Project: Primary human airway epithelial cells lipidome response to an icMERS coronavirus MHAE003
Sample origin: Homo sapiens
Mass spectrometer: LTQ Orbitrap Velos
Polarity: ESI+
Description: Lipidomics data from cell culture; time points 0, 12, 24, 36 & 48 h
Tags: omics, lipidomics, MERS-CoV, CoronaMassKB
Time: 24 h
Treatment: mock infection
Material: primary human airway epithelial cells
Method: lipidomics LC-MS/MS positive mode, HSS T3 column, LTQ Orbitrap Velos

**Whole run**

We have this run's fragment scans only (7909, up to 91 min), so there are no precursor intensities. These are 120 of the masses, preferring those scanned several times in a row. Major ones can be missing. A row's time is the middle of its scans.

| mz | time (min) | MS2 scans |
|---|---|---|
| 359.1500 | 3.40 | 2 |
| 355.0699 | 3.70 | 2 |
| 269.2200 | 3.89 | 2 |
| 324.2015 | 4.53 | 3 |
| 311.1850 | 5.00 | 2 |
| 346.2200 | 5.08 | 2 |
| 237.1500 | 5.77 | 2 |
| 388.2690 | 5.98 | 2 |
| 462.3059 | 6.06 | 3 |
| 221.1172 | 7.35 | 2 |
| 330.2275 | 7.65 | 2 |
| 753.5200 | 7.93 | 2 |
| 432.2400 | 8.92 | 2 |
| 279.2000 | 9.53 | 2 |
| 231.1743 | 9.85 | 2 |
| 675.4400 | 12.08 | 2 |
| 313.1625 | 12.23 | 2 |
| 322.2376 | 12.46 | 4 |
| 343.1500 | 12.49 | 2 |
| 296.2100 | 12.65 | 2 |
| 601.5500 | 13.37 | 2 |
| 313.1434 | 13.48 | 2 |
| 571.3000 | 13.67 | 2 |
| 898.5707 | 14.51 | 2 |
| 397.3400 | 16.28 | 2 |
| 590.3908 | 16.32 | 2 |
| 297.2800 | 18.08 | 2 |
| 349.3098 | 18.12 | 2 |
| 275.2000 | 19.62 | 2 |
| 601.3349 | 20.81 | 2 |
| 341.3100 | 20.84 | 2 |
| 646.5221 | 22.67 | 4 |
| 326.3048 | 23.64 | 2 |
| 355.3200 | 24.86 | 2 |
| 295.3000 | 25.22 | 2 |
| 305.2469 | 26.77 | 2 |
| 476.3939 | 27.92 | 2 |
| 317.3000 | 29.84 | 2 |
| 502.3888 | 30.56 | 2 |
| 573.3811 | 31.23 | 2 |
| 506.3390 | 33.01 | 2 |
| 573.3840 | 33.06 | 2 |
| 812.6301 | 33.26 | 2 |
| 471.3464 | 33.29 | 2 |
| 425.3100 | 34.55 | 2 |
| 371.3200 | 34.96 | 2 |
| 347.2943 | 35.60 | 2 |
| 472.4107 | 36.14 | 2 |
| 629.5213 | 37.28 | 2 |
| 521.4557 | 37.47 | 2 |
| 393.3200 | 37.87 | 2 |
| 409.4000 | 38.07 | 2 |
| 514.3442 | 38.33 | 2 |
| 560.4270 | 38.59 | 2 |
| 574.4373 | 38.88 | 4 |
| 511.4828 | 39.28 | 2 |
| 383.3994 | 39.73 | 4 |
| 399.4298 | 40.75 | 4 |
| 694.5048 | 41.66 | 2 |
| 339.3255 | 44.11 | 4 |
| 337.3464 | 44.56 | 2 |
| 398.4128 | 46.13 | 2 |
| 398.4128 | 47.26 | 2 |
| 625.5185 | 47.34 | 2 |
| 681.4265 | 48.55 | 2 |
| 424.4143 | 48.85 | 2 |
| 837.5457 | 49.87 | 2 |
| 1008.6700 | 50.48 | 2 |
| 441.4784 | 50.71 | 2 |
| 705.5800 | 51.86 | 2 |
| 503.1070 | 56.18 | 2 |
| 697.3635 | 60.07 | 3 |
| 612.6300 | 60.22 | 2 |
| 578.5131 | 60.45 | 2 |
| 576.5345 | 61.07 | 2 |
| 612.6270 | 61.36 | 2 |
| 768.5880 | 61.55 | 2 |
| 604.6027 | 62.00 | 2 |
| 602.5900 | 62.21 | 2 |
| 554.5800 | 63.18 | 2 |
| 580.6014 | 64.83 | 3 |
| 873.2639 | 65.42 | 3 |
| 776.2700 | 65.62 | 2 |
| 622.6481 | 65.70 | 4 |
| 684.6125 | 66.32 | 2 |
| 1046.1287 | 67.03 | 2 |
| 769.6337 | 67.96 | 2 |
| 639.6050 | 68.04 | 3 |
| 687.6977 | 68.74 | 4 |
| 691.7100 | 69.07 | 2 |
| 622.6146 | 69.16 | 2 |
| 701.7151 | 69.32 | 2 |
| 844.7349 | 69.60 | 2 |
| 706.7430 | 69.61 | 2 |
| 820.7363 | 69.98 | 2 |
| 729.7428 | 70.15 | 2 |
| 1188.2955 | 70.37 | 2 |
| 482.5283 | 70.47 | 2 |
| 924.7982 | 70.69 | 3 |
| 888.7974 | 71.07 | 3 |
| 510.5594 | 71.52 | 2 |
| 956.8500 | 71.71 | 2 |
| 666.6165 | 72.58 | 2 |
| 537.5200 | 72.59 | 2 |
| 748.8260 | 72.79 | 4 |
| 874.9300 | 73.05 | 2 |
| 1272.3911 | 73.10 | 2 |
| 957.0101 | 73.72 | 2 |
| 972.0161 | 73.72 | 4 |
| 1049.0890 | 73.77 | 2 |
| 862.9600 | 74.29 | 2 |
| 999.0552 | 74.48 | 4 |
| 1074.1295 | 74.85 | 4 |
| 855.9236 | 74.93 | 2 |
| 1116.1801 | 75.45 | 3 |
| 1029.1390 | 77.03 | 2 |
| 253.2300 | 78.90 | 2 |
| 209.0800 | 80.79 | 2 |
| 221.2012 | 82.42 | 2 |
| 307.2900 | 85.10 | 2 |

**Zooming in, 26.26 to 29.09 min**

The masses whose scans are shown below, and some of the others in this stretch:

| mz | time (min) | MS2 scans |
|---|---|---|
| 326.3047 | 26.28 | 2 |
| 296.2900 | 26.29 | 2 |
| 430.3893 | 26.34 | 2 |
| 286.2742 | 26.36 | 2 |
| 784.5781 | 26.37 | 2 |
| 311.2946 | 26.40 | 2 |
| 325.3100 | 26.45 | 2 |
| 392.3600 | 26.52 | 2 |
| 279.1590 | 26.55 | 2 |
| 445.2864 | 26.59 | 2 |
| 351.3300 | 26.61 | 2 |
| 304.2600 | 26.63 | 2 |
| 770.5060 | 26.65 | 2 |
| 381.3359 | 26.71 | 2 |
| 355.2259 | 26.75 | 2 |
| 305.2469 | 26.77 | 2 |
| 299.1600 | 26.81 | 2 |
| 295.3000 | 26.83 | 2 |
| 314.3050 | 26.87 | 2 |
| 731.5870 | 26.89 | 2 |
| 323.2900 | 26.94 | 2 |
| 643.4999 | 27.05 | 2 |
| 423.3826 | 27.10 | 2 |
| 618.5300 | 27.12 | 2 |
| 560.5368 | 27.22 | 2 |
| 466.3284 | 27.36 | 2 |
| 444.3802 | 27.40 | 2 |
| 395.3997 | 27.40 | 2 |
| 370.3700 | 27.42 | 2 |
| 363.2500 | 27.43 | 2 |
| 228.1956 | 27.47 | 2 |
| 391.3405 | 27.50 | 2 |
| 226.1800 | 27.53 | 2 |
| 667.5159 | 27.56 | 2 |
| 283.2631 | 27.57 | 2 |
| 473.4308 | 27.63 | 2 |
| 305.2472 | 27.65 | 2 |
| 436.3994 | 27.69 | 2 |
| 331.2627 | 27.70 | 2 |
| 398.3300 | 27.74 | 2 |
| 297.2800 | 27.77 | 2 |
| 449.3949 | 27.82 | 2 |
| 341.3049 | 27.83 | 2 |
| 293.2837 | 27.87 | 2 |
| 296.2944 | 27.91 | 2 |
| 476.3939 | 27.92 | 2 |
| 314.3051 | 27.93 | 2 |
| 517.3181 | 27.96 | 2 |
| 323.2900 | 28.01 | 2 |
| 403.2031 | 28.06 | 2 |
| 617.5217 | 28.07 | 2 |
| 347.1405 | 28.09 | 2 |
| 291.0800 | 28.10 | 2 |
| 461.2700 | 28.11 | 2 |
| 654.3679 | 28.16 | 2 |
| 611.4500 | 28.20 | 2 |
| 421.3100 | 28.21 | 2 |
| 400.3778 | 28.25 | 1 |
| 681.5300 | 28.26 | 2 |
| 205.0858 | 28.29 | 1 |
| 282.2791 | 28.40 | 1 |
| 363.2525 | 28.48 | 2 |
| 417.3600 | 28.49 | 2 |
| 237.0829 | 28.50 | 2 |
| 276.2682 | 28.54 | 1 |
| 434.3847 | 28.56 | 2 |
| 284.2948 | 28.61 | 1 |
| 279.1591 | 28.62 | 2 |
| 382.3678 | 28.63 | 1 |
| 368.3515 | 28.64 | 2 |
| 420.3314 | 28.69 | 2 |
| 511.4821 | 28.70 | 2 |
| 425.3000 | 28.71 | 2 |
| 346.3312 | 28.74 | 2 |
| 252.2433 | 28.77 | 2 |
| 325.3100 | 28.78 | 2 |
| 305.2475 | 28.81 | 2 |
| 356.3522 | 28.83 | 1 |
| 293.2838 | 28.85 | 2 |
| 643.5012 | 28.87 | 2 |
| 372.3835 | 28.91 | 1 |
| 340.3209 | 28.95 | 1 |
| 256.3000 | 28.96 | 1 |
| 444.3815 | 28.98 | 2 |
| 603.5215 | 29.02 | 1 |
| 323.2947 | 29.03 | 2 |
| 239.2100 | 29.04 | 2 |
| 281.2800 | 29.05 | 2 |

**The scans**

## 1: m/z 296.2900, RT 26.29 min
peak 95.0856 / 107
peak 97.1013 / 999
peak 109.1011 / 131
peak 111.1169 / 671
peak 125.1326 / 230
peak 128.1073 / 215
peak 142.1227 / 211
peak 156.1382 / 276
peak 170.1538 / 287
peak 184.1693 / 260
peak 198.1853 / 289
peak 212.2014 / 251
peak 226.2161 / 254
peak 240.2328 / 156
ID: Low-mass fragments fit 95.0856 C7H11+.

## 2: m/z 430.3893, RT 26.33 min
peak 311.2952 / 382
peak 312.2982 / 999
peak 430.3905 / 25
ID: Best ion formula, uncertain: C25H52NO4+. This scan alone may not settle the call. Much of the strong signal is not assigned to this ion.

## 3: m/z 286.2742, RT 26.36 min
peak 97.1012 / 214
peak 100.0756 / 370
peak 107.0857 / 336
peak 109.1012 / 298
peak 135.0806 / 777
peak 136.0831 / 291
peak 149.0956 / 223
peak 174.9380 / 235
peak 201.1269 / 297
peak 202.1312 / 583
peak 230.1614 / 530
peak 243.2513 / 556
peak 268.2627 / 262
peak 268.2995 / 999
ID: Ion formula C17H36NO2+; adduct and structure open. This scan alone may not settle the call.

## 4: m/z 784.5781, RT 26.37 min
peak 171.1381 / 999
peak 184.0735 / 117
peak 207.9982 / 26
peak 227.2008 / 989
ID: Likely CCCCCCCCCCCC(=O)OCCOCCOCCOCCOCCOCCOCCOCCOCCOCCOC(=O)CCCCCCC or a close isomer (C40H78O13, [M+NH4]+). (p = 0.72). Class: Glycerolipids.
Peak assignments: 171.1381: C10H19O2+; 227.2008: C14H27O2+

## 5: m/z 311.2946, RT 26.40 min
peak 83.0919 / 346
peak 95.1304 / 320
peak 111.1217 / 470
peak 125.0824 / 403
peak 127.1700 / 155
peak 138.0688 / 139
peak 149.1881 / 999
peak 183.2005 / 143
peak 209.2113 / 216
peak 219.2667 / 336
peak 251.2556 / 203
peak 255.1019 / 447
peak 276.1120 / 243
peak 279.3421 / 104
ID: Best ion formula, uncertain: C20H39O2+. This scan alone may not settle the call. Much of the strong signal is not assigned to this ion.

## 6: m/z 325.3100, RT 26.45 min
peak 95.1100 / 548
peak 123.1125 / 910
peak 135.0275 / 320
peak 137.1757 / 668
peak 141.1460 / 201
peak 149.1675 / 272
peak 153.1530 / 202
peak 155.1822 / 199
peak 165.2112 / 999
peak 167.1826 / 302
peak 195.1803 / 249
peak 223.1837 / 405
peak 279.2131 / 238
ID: Ion formula C21H41O2+; adduct and structure open. This scan alone may not settle the call. Much of the strong signal is not assigned to this ion.

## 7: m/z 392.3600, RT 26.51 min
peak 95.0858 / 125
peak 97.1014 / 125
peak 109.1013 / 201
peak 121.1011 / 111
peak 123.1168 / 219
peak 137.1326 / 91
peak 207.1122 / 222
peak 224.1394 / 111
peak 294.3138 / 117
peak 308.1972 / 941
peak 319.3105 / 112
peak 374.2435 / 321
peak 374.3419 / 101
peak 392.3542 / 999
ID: Low-mass fragments fit 137.1326 C10H17+, 123.1168 C9H15+, 121.1011 C9H13+, 109.1013 C8H13+, 97.1014 C7H13+, 95.0858 C7H11+.

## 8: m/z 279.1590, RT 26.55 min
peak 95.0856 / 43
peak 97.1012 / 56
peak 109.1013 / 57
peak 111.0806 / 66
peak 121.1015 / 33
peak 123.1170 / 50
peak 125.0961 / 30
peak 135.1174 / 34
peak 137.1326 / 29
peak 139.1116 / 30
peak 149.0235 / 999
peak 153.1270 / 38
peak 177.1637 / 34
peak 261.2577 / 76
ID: Ion C16H23O4+, likely [M+H]+ of C16H22O4; structure open. (p = 1.00). Class: Benzene and substituted derivatives.
Chance of each structure for C16H22O4 [M+H]+: Diisobutyl phthalate, CC(C)COC(=O)c1ccccc1C(=O)OCC(C)C, p=17%; Dibutyl phthalate, CCCCOC(=O)c1ccccc1C(=O)OCCCC, p=10%; MEHP, CCCCC(CC)COC(=O)c1ccccc1C(=O)O, p=5%; Octyl hydrogen phthalate, CCCCCCCCOC(=O)c1ccccc1C(=O)O, p=4%; not listed, p=64%
Peak assignments: 95.0856: C7H11+ (C9H12O4 lost); 97.1012: C7H13+ (C9H10O4 lost); 109.1013: C8H13+ (C8H10O4 lost); 111.0806: C7H11O+ (C9H12O3 lost); 123.1170: C9H15+ (C7H8O4 lost); 149.0235: C8H5O3+ (C8H18O lost)

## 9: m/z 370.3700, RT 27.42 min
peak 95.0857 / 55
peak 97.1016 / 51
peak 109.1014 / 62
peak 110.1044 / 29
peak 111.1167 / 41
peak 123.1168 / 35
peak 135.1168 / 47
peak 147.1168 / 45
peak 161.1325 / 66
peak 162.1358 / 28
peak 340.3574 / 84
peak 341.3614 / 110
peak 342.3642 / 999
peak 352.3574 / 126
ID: Low-mass fragments fit 161.1325 C12H17+, 109.1014 C8H13+, 97.1016 C7H13+, 95.0857 C7H11+.

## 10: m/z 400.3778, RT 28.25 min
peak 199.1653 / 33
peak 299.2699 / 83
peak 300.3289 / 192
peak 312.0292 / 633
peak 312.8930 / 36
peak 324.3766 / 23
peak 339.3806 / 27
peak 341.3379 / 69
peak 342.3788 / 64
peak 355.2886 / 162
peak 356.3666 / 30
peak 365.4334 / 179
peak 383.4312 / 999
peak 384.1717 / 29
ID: Ion formula C24H50NO3+; adduct and structure open. Much of the strong signal is not assigned to this ion.

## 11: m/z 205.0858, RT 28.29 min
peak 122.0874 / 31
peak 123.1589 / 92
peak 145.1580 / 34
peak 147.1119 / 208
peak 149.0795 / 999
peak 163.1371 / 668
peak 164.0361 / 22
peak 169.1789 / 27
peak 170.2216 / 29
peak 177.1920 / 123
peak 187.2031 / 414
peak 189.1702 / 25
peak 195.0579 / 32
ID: Best ion formula, uncertain: C12H13O3+. This scan alone may not settle the call. Much of the strong signal is not assigned to this ion.

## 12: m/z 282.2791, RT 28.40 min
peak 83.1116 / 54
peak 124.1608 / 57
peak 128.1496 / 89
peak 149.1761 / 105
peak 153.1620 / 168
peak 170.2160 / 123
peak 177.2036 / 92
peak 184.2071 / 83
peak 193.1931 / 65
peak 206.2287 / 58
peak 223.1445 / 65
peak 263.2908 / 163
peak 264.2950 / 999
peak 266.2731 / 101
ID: Best ion formula, uncertain: C18H36NO+. Much of the strong signal is not assigned to this ion.

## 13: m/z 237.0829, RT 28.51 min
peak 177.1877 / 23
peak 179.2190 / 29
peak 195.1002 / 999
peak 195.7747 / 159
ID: Likely inorganic or metal-containing ion. This scan alone may not settle the call. (p = 0.91)

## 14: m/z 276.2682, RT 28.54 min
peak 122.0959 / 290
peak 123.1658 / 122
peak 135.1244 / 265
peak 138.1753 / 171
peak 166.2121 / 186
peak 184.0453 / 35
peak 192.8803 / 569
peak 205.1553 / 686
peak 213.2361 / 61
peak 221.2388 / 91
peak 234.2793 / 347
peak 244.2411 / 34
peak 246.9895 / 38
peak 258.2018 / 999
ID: Best ion formula, uncertain: C19H34N+. Much of the strong signal is not assigned to this ion.

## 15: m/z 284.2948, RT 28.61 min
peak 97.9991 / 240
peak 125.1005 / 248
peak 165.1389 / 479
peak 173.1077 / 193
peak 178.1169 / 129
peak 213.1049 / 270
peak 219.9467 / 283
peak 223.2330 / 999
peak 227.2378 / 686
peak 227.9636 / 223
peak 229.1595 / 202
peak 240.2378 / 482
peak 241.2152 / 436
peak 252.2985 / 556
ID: Ion formula C18H38NO+; adduct and structure open. Much of the strong signal is not assigned to this ion.

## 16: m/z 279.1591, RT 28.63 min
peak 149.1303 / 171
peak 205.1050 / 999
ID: Ion formula C16H23O4+; adduct and structure open. This scan alone may not settle the call. Much of the strong signal is not assigned to this ion.

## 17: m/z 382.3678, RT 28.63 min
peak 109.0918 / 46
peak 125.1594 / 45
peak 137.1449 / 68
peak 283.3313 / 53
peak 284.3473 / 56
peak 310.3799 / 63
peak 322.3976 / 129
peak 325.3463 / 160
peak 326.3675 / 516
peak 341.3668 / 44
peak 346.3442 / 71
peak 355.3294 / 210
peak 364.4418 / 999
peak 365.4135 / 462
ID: Best ion formula, uncertain: C24H48NO2+. Much of the strong signal is not assigned to this ion.

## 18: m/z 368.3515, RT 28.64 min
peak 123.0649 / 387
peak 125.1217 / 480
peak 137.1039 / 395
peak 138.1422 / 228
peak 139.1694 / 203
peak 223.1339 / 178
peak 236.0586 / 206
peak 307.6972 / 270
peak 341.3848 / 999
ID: Best ion formula, uncertain: C23H46NO2+. Much of the strong signal is not assigned to this ion.

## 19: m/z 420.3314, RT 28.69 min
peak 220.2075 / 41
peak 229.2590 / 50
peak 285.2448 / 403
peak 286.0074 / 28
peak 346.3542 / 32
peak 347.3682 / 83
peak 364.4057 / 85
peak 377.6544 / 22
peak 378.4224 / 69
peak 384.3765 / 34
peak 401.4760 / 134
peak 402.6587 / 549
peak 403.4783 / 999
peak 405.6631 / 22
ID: Best ion formula, uncertain: C22H46NO6+. This scan alone may not settle the call. Much of the strong signal is not assigned to this ion.

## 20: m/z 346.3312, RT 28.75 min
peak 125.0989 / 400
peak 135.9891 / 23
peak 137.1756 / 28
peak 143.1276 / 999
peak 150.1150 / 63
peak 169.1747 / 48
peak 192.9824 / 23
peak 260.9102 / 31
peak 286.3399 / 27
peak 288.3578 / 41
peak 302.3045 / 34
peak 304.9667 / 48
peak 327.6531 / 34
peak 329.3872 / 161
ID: Best ion formula, uncertain: C20H44NO3+. This scan alone may not settle the call. Much of the strong signal is not assigned to this ion.

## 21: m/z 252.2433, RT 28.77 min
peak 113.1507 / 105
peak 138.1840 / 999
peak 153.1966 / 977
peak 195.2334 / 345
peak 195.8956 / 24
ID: Ion formula C15H30N3+; adduct and structure open. This scan alone may not settle the call. Much of the strong signal is not assigned to this ion.

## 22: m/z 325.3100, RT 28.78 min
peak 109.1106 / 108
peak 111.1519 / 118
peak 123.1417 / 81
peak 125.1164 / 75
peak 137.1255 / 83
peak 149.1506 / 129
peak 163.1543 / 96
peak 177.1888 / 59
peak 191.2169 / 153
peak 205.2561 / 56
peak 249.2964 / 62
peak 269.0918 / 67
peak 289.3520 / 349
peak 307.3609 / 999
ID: Ion formula C21H41O2+; adduct and structure open. This scan alone may not settle the call. Much of the strong signal is not assigned to this ion.

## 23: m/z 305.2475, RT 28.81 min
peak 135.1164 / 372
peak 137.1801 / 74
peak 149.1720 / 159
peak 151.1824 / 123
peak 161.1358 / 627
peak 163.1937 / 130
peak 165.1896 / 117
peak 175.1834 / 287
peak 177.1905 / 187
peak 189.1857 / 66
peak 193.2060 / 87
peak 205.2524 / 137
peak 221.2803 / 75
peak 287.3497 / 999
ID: Best ion formula, uncertain: C20H33O2+. Much of the strong signal is not assigned to this ion.

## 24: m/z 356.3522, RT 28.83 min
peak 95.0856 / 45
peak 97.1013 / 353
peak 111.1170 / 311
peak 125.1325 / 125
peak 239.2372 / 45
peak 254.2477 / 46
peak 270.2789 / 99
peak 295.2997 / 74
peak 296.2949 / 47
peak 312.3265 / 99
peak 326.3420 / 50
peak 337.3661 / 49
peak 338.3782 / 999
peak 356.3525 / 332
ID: Best ion formula, uncertain: C22H46NO2+. This scan alone may not settle the call.

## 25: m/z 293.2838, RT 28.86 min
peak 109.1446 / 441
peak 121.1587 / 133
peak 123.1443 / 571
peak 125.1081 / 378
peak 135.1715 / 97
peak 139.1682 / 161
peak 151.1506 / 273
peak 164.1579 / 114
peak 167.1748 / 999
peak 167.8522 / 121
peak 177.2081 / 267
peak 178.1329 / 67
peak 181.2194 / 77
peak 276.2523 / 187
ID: Ion formula C20H37O+; adduct and structure open. This scan alone may not settle the call. Much of the strong signal is not assigned to this ion.

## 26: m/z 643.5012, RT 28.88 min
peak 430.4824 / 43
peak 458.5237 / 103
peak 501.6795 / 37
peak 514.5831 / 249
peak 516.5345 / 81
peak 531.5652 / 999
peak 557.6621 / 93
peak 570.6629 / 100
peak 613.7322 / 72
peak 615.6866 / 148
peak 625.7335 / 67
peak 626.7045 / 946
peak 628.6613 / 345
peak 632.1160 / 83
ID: Likely inorganic or metal-containing ion. (p = 0.80)

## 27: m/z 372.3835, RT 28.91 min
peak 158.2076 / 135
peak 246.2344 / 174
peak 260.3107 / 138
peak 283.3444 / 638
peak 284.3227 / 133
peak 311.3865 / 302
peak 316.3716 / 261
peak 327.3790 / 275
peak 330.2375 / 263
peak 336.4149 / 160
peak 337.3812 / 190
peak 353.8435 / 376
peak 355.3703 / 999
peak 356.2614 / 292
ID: Best ion formula, uncertain: C23H50NO2+. Much of the strong signal is not assigned to this ion.

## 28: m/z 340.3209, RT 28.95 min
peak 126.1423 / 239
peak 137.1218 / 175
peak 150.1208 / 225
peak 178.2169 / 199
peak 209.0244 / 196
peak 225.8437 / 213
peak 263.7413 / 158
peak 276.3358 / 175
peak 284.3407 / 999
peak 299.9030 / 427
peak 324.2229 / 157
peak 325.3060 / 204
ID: Best ion formula, uncertain: C21H42NO2+. This scan alone may not settle the call. Much of the strong signal is not assigned to this ion.

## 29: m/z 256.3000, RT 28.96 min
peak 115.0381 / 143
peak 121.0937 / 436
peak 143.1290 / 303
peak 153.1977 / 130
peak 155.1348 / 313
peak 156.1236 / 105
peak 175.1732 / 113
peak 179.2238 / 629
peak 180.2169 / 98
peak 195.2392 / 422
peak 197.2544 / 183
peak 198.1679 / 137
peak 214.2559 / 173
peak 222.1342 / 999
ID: Best ion formula, uncertain: C17H38N+. This scan alone may not settle the call. Much of the strong signal is not assigned to this ion.

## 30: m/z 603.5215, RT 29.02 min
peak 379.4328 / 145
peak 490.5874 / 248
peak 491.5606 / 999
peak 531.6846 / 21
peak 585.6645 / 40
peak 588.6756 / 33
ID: Likely inorganic or metal-containing ion. (p = 0.80)

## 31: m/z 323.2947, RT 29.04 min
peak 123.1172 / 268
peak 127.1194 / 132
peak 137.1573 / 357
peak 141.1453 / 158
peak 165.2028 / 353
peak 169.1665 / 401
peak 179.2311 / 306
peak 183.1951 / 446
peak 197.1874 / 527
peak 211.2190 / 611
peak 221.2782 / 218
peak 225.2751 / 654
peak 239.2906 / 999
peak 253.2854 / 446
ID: Ion formula C21H39O2+; adduct and structure open. This scan alone may not settle the call. Much of the strong signal is not assigned to this ion.

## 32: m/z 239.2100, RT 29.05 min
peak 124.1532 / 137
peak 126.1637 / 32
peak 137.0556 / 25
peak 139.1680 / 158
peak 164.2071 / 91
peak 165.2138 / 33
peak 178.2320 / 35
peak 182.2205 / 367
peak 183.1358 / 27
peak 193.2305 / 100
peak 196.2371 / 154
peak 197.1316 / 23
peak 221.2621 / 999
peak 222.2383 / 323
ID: Ion formula C14H27N2O+; adduct and structure open. This scan alone may not settle the call. Much of the strong signal is not assigned to this ion.

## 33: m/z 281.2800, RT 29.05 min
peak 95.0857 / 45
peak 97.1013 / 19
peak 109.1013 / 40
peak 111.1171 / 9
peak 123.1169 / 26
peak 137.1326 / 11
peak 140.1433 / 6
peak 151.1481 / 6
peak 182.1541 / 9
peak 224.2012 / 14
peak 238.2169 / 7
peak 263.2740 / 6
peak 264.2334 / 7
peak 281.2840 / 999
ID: No annotation.

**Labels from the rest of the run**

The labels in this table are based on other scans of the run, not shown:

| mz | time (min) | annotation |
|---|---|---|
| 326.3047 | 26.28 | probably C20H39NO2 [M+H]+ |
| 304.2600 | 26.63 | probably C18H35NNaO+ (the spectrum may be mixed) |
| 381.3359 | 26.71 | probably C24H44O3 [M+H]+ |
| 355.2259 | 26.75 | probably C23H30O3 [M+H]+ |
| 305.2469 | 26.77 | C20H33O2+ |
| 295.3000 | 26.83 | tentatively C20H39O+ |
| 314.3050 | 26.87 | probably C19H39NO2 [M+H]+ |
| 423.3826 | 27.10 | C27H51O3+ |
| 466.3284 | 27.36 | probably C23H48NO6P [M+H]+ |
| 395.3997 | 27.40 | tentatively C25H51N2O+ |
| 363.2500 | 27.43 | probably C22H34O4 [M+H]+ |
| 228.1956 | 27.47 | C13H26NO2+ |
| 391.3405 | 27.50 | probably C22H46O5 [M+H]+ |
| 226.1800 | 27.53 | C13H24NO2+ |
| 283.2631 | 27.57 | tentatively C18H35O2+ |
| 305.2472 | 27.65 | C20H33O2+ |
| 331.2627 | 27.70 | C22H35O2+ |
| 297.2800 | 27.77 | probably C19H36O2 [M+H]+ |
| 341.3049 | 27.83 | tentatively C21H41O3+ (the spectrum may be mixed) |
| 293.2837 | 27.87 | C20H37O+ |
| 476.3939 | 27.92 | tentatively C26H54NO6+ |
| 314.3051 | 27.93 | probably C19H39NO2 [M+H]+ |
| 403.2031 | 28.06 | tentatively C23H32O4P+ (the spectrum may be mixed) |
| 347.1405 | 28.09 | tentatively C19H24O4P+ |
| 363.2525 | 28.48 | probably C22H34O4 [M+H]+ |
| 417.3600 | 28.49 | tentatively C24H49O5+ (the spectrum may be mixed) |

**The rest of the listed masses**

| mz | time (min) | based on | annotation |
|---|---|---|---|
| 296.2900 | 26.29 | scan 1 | not assigned |
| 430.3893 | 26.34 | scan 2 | tentatively C25H52NO4+ (the spectrum may be mixed) |
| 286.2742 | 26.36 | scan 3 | probably C17H36NO2+ |
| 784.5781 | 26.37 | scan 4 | likely CCCCCCCCCCCC(=O)OCCOCCOCCOCCOCCOCCOCCOCCOCCOCCOC(=O)CCCCCCC or an isomer, C40H78O13 [M+NH4]+, usually a lab contaminant |
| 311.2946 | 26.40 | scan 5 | tentatively C20H39O2+ (the spectrum may be mixed) |
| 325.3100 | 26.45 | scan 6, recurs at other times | probably C21H41O2+ (the spectrum may be mixed) (perhaps background, or a peak's tail) |
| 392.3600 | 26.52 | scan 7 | not assigned |
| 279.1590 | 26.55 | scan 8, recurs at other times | probably C16H22O4 [M+H]+ (perhaps background, or a peak's tail) |
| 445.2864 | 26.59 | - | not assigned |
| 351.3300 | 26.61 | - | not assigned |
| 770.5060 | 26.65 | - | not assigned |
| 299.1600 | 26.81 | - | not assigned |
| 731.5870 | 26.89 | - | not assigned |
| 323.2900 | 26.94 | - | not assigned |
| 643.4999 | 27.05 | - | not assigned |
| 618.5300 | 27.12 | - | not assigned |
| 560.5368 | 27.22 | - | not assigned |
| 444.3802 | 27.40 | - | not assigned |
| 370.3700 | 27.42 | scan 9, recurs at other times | not assigned (perhaps background, or a peak's tail) |
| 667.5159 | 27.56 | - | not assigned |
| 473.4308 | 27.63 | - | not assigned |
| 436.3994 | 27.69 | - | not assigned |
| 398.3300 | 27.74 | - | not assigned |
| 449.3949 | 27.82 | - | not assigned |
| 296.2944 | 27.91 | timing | probably [M+H-H2O]+ of the molecule that gives 314.3051 (C19H39NO2) |
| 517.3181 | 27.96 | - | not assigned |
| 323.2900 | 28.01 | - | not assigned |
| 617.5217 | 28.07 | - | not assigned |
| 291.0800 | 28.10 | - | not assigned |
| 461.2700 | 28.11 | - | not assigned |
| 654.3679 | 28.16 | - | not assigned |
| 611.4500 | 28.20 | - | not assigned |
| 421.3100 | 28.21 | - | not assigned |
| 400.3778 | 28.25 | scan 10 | probably C24H50NO3+ (the spectrum may be mixed) |
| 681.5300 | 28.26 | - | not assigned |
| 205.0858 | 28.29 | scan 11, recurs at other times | tentatively C12H13O3+ (the spectrum may be mixed) (perhaps background, or a peak's tail) |
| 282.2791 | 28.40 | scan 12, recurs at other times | tentatively C18H36NO+ (the spectrum may be mixed) (perhaps background, or a peak's tail) |
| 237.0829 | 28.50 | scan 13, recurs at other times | probably an inorganic or metal-containing ion (perhaps background, or a peak's tail) |
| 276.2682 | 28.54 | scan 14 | tentatively C19H34N+ (the spectrum may be mixed) |
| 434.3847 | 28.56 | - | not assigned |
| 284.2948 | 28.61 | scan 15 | probably C18H38NO+ (the spectrum may be mixed) |
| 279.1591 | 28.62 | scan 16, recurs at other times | probably C16H23O4+ (the spectrum may be mixed) (perhaps background, or a peak's tail) |
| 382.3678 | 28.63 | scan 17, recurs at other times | tentatively C24H48NO2+ (the spectrum may be mixed) (perhaps background, or a peak's tail) |
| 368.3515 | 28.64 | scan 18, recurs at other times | tentatively C23H46NO2+ (the spectrum may be mixed) (perhaps background, or a peak's tail) |
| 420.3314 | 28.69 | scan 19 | tentatively C22H46NO6+ (the spectrum may be mixed) |
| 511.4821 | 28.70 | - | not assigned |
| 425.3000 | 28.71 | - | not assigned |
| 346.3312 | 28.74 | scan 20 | tentatively C20H44NO3+ (the spectrum may be mixed) |
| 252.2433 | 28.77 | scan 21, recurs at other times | probably C15H30N3+ (the spectrum may be mixed) (perhaps background, or a peak's tail) |
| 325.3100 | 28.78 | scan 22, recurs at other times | probably C21H41O2+ (the spectrum may be mixed) (perhaps background, or a peak's tail) |
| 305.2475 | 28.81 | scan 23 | tentatively C20H33O2+ (the spectrum may be mixed) |
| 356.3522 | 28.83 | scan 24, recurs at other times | tentatively C22H46NO2+ (perhaps background, or a peak's tail) |
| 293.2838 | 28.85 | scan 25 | probably C20H37O+ (the spectrum may be mixed) |
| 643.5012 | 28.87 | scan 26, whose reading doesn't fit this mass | not assigned |
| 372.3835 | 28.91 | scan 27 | tentatively C23H50NO2+ (the spectrum may be mixed) |
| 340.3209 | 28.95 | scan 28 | tentatively C21H42NO2+ (the spectrum may be mixed) |
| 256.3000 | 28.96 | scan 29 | tentatively C17H38N+ (the spectrum may be mixed) |
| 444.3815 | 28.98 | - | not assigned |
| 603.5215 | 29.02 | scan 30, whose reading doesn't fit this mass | not assigned |
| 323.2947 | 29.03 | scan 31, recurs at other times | probably C21H39O2+ (the spectrum may be mixed) (perhaps background, or a peak's tail) |
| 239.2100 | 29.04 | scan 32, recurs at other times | probably C14H27N2O+ (the spectrum may be mixed) (perhaps background, or a peak's tail) |
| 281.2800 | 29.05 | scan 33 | not assigned |

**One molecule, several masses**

- At 27.93 min, 2 masses probably come from one molecule, C19H39NO2: 314.3051 [M+H]+ and 296.2944 [M+H-H2O]+.